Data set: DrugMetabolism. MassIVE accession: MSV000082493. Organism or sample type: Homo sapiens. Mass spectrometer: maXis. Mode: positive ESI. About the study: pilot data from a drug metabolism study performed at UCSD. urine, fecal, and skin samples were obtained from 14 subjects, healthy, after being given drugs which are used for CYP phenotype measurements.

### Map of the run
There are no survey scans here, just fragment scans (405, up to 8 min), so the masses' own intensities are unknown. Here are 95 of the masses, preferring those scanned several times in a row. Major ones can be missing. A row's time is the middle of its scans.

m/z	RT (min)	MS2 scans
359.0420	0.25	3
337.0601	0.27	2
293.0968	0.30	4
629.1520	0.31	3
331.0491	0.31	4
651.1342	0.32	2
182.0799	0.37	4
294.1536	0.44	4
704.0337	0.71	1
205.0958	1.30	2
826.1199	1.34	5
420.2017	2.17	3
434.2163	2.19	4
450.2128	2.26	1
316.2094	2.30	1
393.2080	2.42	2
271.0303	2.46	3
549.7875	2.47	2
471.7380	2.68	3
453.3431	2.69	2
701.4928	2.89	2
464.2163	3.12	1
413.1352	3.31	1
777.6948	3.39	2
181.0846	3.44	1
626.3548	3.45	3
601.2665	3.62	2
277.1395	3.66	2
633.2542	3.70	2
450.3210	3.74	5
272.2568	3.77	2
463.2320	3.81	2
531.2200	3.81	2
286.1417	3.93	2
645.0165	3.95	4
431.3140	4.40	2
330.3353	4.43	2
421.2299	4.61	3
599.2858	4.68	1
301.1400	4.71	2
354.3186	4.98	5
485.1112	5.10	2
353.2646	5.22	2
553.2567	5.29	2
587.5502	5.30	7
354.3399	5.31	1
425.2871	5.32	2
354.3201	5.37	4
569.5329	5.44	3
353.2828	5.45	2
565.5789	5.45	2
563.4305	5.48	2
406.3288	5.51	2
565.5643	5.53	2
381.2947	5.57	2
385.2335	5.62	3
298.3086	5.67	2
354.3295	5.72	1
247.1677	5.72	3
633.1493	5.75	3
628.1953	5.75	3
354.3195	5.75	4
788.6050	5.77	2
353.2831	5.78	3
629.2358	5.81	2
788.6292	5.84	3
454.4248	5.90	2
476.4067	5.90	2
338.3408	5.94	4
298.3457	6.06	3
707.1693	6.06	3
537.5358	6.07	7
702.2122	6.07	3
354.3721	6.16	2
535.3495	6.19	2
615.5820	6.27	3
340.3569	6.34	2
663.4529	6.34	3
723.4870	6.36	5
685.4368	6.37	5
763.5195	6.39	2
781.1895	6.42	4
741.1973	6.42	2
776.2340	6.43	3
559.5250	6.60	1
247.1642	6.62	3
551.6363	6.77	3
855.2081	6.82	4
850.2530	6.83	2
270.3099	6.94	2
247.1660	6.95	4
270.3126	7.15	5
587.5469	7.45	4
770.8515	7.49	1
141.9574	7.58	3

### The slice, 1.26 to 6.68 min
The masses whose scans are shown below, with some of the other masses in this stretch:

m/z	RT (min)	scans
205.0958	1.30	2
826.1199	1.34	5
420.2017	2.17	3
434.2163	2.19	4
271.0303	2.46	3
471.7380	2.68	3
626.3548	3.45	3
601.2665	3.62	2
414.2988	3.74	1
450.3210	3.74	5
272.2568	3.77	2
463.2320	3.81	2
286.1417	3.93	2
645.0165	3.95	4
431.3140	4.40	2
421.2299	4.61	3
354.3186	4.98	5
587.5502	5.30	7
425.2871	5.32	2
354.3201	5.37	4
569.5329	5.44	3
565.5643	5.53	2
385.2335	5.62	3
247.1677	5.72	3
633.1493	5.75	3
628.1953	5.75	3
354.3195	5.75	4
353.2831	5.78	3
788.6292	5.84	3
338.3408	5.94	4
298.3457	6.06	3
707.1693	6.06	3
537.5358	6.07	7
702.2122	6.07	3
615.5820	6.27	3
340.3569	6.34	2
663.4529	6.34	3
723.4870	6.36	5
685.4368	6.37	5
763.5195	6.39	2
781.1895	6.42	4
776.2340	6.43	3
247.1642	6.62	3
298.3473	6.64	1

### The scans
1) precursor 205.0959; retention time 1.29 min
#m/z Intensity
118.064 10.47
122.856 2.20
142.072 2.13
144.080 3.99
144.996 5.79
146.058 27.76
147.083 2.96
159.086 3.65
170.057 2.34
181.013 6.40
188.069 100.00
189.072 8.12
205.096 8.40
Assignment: Level 2: Tryptophan | C11H12N2O2 | [M+H]+ | NC(Cc1c[nH]c2ccccc12)C(=O)O Alternative with the same formula: O=C(O)CNCc1c[nH]c2ccccc12. Belongs to Organoheterocyclic compounds / Indoles and derivatives.
Assigned peaks: 118.064: C8H8N+ | 144.080: C10H10N+ | 188.069: C11H10NO2+ | 205.096: C11H13N2O2+ precursor

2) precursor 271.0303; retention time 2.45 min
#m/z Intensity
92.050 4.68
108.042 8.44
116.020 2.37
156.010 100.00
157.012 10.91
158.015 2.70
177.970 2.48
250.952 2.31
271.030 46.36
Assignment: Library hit: sulfamethizole; C9H10N4O2S2; [M+H]+; Cc1nnc(NS(=O)(=O)c2ccc(N)cc2)s1. Belongs to Benzene and substituted derivatives.
Assigned peaks: 92.050: C6H6N+ (piece *c1ccc(N)cc1) | 156.010: C6H6NO2S+ (piece *S(=O)(=O)c1ccc(N)cc1) | 271.030: C9H11N4O2S2+ precursor

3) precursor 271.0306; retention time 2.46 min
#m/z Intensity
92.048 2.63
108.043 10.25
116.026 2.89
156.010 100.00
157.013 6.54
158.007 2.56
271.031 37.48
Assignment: [M+H]+, C9H10N4O2S2, c1(C)nnc(NS(=O)(=O)c2ccc(N)cc2)s1, sulfamethizole [level 2]. Class: Benzenoids > Benzene and substituted derivatives.
Assigned peaks: 92.048: C6H6N+ (piece *c1ccc(N)cc1) | 108.043: C6H6NO+ | 116.026: C3H6N3S+ | 156.010: C6H6NO2S+ (piece *S(=O)(=O)c1ccc(N)cc1) | 271.031: C9H11N4O2S2+ precursor

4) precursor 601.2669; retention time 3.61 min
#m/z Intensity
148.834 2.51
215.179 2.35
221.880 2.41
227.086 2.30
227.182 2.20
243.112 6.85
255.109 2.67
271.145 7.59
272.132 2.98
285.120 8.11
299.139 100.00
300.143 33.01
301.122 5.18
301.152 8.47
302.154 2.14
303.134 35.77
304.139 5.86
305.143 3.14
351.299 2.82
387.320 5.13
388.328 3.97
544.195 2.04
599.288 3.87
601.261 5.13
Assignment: Ion C33H37N4O7+, likely [M+H]+ of C33H36N4O7; structure open. Likely class: Tetrapyrroles and derivatives.
Assigned peaks: 243.112: C14H15N2O2+ | 301.122: C21H17O2+ | 601.261: C33H37N4O7+ precursor

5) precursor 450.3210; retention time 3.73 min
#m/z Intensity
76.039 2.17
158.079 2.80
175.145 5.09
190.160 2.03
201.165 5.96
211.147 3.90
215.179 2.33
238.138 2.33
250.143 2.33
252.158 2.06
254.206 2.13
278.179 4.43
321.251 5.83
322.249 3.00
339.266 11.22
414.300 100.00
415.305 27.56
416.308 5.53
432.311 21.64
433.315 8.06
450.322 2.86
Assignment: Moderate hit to Glycoursodeoxycholic acid, CC(CCC(=O)NCC(=O)O)C1CCC2C3C(O)CC4CC(O)CCC4(C)C3CCC12C; C26H43NO5 as [M+H]+. The formula is firmer than the structure. Alternative with the same formula: Glycohyodeoxycholic acid (CC(CCC(=O)NCC(=O)O)C1CCC2C3CC(O)C4CC(O)CCC4(C)C3CCC12C). (Lipids and lipid-like molecules / Steroids and steroid derivatives).
Assigned peaks: 76.039: C2H6NO2+ | 158.079: C7H12NO3+ | 201.165: C15H21+ | 215.179: C16H23+ | 339.266: C24H35O+ | 414.300: C26H40NO3+ | 432.311: C26H42NO4+ | 450.322: C26H44NO5+ precursor

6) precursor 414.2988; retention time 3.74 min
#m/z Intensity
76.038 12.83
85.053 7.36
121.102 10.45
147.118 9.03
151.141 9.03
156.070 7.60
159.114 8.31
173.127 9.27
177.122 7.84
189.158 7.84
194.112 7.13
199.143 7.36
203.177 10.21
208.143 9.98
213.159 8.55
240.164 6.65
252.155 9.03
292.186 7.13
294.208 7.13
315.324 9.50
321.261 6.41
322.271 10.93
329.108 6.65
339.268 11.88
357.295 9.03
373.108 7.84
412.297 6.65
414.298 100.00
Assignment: The ion is C26H40NO3+. A better scan would help confirm this.

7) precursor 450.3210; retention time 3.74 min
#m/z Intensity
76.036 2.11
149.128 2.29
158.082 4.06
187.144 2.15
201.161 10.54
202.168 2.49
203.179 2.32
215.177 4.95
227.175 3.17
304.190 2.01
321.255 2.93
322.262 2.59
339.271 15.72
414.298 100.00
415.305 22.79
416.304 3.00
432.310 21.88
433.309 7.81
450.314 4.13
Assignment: Tentative: Glycoursodeoxycholic acid (C26H43NO5, [M+H]+), CC(CCC(=O)NCC(=O)O)C1CCC2C3C(O)CC4CC(O)CCC4(C)C3CCC12C, or a close isomer. Alternative with the same formula: Glycohyodeoxycholic acid (CC(CCC(=O)NCC(=O)O)C1CCC2C3CC(O)C4CC(O)CCC4(C)C3CCC12C). Belongs to Lipids and lipid-like molecules / Steroids and steroid derivatives.
Assigned peaks: 158.082: C7H12NO3+ | 201.161: C15H21+ | 215.177: C16H23+ | 321.255: C24H33+ | 414.298: C26H40NO3+ | 432.310: C26H42NO4+ | 450.314: C26H44NO5+ precursor

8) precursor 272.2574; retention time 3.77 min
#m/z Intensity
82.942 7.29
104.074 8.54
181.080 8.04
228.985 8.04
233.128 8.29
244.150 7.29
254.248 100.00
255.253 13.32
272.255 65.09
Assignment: The ion is C16H34NO2+.
Assigned peaks: 254.248: C16H32NO+ | 272.255: C16H34NO2+ precursor
Chance of each structure for C16H33NO2 [M+H]+: 3-dehydrohexadecasphinganine, CCCCCCCCCCCCCC(=O)C(N)CO 25% | something else 75%

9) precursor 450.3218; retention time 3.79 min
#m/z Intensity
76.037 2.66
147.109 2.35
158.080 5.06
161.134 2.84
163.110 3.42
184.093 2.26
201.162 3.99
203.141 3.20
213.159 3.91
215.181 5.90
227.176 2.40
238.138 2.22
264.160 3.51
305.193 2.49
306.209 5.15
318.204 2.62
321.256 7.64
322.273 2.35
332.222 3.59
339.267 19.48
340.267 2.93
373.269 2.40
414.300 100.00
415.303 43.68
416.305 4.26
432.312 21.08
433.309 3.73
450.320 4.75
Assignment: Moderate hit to Glycoursodeoxycholic acid, CC(CCC(=O)NCC(=O)O)C1CCC2C3C(O)CC4CC(O)CCC4(C)C3CCC12C; C26H43NO5 as [M+H]+. The formula is firmer than the structure. Ambiguous: Glycohyodeoxycholic acid (CC(CCC(=O)NCC(=O)O)C1CCC2C3CC(O)C4CC(O)CCC4(C)C3CCC12C) fits too. (Lipids and lipid-like molecules / Steroids and steroid derivatives).
Assigned peaks: 158.080: C7H12NO3+ | 201.162: C15H21+ | 321.256: C24H33+ | 339.267: C24H35O+ | 414.300: C26H40NO3+ | 432.312: C26H42NO4+ | 450.320: C26H44NO5+ precursor

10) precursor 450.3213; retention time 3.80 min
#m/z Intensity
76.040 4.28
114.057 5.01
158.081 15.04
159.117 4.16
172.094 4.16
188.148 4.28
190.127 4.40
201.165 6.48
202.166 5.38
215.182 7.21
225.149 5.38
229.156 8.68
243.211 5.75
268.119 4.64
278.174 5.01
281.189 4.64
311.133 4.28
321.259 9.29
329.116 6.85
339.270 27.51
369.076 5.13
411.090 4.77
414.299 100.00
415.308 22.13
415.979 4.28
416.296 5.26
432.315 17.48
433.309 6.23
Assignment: [M+H]+ of C26H43NO5: Glycoursodeoxycholic acid, CC(CCC(=O)NCC(=O)O)C1CCC2C3C(O)CC4CC(O)CCC4(C)C3CCC12C, or an isomer much like it. Likely class: Steroids and steroid derivatives.
Assigned peaks: 76.040: C2H6NO2+ | 158.081: C7H12NO3+ | 159.117: C12H15+ | 201.165: C15H21+ | 225.149: C13H21O3+ | 229.156: C16H21O+ | 243.211: C18H27+ | 268.119: C13H18NO5+ | 278.174: C16H24NO3+ | 339.270: C24H35O+ | 414.299: C26H40NO3+

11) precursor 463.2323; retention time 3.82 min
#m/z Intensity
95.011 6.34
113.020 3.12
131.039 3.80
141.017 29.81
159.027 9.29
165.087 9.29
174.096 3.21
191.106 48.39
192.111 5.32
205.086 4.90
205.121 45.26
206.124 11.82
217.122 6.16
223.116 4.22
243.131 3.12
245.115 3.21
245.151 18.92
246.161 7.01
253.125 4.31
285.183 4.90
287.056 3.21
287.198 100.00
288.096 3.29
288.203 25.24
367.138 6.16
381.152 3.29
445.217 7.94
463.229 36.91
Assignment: The ion is C25H35O8+.
Assigned peaks: 95.011: C5H3O2+ | 141.017: C6H5O4+ | 159.027: C6H7O5+ | 191.106: C12H15O2+ | 205.086: C12H13O3+ | 205.121: C13H17O2+ | 217.122: C14H17O2+ | 223.116: C9H19O6+ | 245.151: C16H21O2+ | 253.125: C10H21O7+ | 285.183: C19H25O2+ | 287.198: C19H27O2+ | 367.138: C18H23O8+ | 445.217: C25H33O7+ | 463.229: C25H35O8+ precursor

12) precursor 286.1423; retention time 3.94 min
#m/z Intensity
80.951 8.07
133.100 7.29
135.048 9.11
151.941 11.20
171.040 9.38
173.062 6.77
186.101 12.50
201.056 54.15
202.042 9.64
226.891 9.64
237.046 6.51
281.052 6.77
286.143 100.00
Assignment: The ion is C17H20NO3+.

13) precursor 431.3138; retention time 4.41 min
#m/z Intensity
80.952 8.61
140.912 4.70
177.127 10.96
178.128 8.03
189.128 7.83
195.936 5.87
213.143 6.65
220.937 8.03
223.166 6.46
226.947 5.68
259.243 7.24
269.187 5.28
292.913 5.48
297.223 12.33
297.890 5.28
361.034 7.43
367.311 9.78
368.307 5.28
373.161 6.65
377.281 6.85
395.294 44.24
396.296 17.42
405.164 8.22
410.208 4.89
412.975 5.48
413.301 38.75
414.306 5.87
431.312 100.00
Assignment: The ion is C27H43O4+.
Assigned peaks: 177.127: C12H17O+ | 189.128: C13H17O+ | 259.243: C19H31+ | 269.187: C19H25O+ | 297.223: C21H29O+ | 377.281: C27H37O+ | 395.294: C27H39O2+ | 413.301: C27H41O3+ | 431.312: C27H43O4+ precursor

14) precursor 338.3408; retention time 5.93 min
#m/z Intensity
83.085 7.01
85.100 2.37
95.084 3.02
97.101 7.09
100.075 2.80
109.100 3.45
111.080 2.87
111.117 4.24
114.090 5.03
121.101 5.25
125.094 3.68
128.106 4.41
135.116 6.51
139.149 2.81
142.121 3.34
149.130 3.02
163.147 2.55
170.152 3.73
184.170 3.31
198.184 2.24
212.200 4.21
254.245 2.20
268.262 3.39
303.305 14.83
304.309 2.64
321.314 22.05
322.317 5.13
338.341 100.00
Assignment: Lipid FA 22:1 amide (C22H43NO, [M+H]+), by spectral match. Double-bond position and branching are not determined. Class: fatty acid amide.
Assigned peaks: 83.085: C6H11+ | 85.100: C6H13+ | 95.084: C7H11+ | 97.101: C7H13+ | 100.075: C5H10NO+ | 109.100: C8H13+ | 111.080: C7H11O+ | 111.117: C8H15+ | 114.090: C6H12NO+ | 121.101: C9H13+ | 125.094: C8H13O+ | 128.106: C7H14NO+ | 135.116: C10H15+ | 139.149: C10H19+ | 142.121: C8H16NO+ | 149.130: C11H17+ | 163.147: C12H19+ | 170.152: C10H20NO+ | 184.170: C11H22NO+ | 198.184: C12H24NO+ | 212.200: C13H26NO+ | 254.245: C16H32NO+ | 268.262: C17H34NO+ | 303.305: C22H39+ | 321.314: C22H41O+ | 338.341: C22H44NO+ precursor

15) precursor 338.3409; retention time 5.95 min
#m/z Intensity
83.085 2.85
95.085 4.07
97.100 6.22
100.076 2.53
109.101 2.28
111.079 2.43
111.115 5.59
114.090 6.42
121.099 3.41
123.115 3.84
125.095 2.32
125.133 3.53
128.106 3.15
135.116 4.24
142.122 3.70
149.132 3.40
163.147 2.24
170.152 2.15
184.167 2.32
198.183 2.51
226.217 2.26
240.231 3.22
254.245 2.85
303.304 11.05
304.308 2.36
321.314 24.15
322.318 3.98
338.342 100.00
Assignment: C22H43NO, seen as [M+H]+: FA 22:1 amide. Double-bond position and branching are not determined. (fatty acid amide).
Assigned peaks: 83.085: C6H11+ | 95.085: C7H11+ | 97.100: C7H13+ | 100.076: C5H10NO+ | 109.101: C8H13+ | 111.079: C7H11O+ | 111.115: C8H15+ | 114.090: C6H12NO+ | 121.099: C9H13+ | 123.115: C9H15+ | 125.095: C8H13O+ | 125.133: C9H17+ | 128.106: C7H14NO+ | 135.116: C10H15+ | 142.122: C8H16NO+ | 149.132: C11H17+ | 163.147: C12H19+ | 170.152: C10H20NO+ | 184.167: C11H22NO+ | 198.183: C12H24NO+ | 226.217: C14H28NO+ | 240.231: C15H30NO+ | 254.245: C16H32NO+ | 303.304: C22H39+ | 321.314: C22H41O+ | 338.342: C22H44NO+ precursor

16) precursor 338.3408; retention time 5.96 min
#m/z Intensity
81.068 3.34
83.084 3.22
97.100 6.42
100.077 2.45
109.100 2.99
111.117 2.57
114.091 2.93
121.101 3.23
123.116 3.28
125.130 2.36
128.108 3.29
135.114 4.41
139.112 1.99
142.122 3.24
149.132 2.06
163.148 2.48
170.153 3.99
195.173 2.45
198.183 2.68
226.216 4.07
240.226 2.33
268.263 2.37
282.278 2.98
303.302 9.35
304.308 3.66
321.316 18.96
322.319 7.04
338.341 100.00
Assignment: Ion C22H44NO+, likely [M+H]+ of C22H43NO; structure open. Likely class: Fatty Acyls.
Assigned peaks: 81.068: C6H9+ | 83.084: C6H11+ | 97.100: C7H13+ | 100.077: C5H10NO+ | 109.100: C8H13+ | 111.117: C8H15+ | 114.091: C6H12NO+ | 121.101: C9H13+ | 123.116: C9H15+ | 128.108: C7H14NO+ | 139.112: C9H15O+ | 142.122: C8H16NO+ | 149.132: C11H17+ | 163.148: C12H19+ | 170.153: C10H20NO+ | 195.173: C13H23O+ | 198.183: C12H24NO+ | 226.216: C14H28NO+ | 268.263: C17H34NO+ | 282.278: C18H36NO+ | 303.302: C22H39+ | 321.316: C22H41O+ | 338.341: C22H44NO+ precursor

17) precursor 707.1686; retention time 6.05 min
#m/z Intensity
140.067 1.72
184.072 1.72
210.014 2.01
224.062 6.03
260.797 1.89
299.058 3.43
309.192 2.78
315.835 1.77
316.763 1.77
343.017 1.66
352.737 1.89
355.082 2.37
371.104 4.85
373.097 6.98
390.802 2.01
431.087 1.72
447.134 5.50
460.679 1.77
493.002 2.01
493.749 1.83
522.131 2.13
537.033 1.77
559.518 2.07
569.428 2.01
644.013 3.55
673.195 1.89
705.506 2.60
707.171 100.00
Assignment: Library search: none. Ranked ion formulas (unconfirmed): C28H35O21+ 0.26.

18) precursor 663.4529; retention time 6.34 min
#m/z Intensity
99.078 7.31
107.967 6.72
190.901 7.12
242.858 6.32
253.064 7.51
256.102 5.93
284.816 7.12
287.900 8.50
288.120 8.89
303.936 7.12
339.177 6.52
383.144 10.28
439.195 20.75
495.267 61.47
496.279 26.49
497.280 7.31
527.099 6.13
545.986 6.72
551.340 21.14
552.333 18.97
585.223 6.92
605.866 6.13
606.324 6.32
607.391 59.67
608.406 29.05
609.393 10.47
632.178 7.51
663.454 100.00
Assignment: The ion is C42H64O4P+. Likely class: Organic phosphoric acids and derivatives.
Assigned peaks: 99.078: C6H11O+ | 495.267: C30H40O4P+ | 607.391: C38H56O4P+ | 663.454: C42H64O4P+ precursor
Chance of each structure for C42H63O4P [M+H]+: Tris(2,4-di-tert-butylphenyl)phosphate, CC(C)(C)c1ccc(OP(=O)(Oc2ccc(C(C)(C)C)cc2C(C)(C)C)Oc2ccc(C(C)(C)C)cc2C(C)(C)C)c(C(C)(C)C)c1 21% | tris[3,5-di(butan-2-yl)phenyl] phosphate, CCC(C)c1cc(OP(=O)(Oc2cc(C(C)CC)cc(C(C)CC)c2)Oc2cc(C(C)CC)cc(C(C)CC)c2)cc(C(C)CC)c1 4% | tris(2,6-ditert-butylphenyl) phosphate, CC(C)(C)c1cccc(C(C)(C)C)c1OP(=O)(Oc1c(C(C)(C)C)cccc1C(C)(C)C)Oc1c(C(C)(C)C)cccc1C(C)(C)C 4% | tris(3,5-ditert-butylphenyl) phosphate, CC(C)(C)c1cc(OP(=O)(Oc2cc(C(C)(C)C)cc(C(C)(C)C)c2)Oc2cc(C(C)(C)C)cc(C(C)(C)C)c2)cc(C(C)(C)C)c1 3% | something else 68%

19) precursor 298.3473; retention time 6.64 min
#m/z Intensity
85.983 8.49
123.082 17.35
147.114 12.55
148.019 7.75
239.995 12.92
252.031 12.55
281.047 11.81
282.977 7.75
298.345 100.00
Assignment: Tentative composition C20H44N+.

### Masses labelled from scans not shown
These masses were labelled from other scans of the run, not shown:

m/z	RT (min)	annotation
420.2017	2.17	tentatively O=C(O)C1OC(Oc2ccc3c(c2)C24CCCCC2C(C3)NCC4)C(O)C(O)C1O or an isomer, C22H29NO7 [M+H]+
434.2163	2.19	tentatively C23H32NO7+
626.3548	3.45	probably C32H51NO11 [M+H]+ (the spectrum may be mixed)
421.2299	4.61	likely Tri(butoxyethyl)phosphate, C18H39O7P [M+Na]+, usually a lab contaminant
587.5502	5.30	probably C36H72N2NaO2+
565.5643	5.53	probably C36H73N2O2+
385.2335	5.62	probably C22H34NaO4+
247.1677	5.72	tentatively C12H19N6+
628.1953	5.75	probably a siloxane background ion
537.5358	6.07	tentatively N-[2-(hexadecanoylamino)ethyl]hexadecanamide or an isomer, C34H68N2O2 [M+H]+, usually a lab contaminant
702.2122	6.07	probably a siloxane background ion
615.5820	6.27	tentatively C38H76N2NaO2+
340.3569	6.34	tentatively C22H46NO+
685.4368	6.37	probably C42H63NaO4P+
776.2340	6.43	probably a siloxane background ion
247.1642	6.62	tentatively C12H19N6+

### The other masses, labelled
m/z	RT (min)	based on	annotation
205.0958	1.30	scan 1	putatively Tryptophan or an isomer, C11H12N2O2 [M+H]+
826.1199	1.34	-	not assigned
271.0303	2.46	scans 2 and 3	putatively sulfamethizole, C9H10N4O2S2 [M+H]+, often an added standard
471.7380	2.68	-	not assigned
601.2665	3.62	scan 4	probably C33H36N4O7 [M+H]+
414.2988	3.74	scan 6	probably C26H40NO3+
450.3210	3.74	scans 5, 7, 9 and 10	Glycoursodeoxycholic acid or an isomer, C26H43NO5 [M+H]+
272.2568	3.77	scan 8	C16H34NO2+
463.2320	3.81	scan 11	C25H35O8+
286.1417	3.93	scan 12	probably C17H20NO3+
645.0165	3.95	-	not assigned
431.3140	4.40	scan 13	C27H43O4+
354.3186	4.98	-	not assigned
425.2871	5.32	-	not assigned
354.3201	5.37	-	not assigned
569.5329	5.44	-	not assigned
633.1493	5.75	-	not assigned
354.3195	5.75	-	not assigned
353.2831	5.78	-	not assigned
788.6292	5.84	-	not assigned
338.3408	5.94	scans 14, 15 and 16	putatively FA 22:1 amide, C22H43NO [M+H]+, usually a lab contaminant
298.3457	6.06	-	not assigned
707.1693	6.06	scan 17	not assigned
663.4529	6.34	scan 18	C42H64O4P+
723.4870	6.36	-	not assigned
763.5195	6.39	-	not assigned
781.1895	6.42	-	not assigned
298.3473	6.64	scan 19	tentatively C20H44N+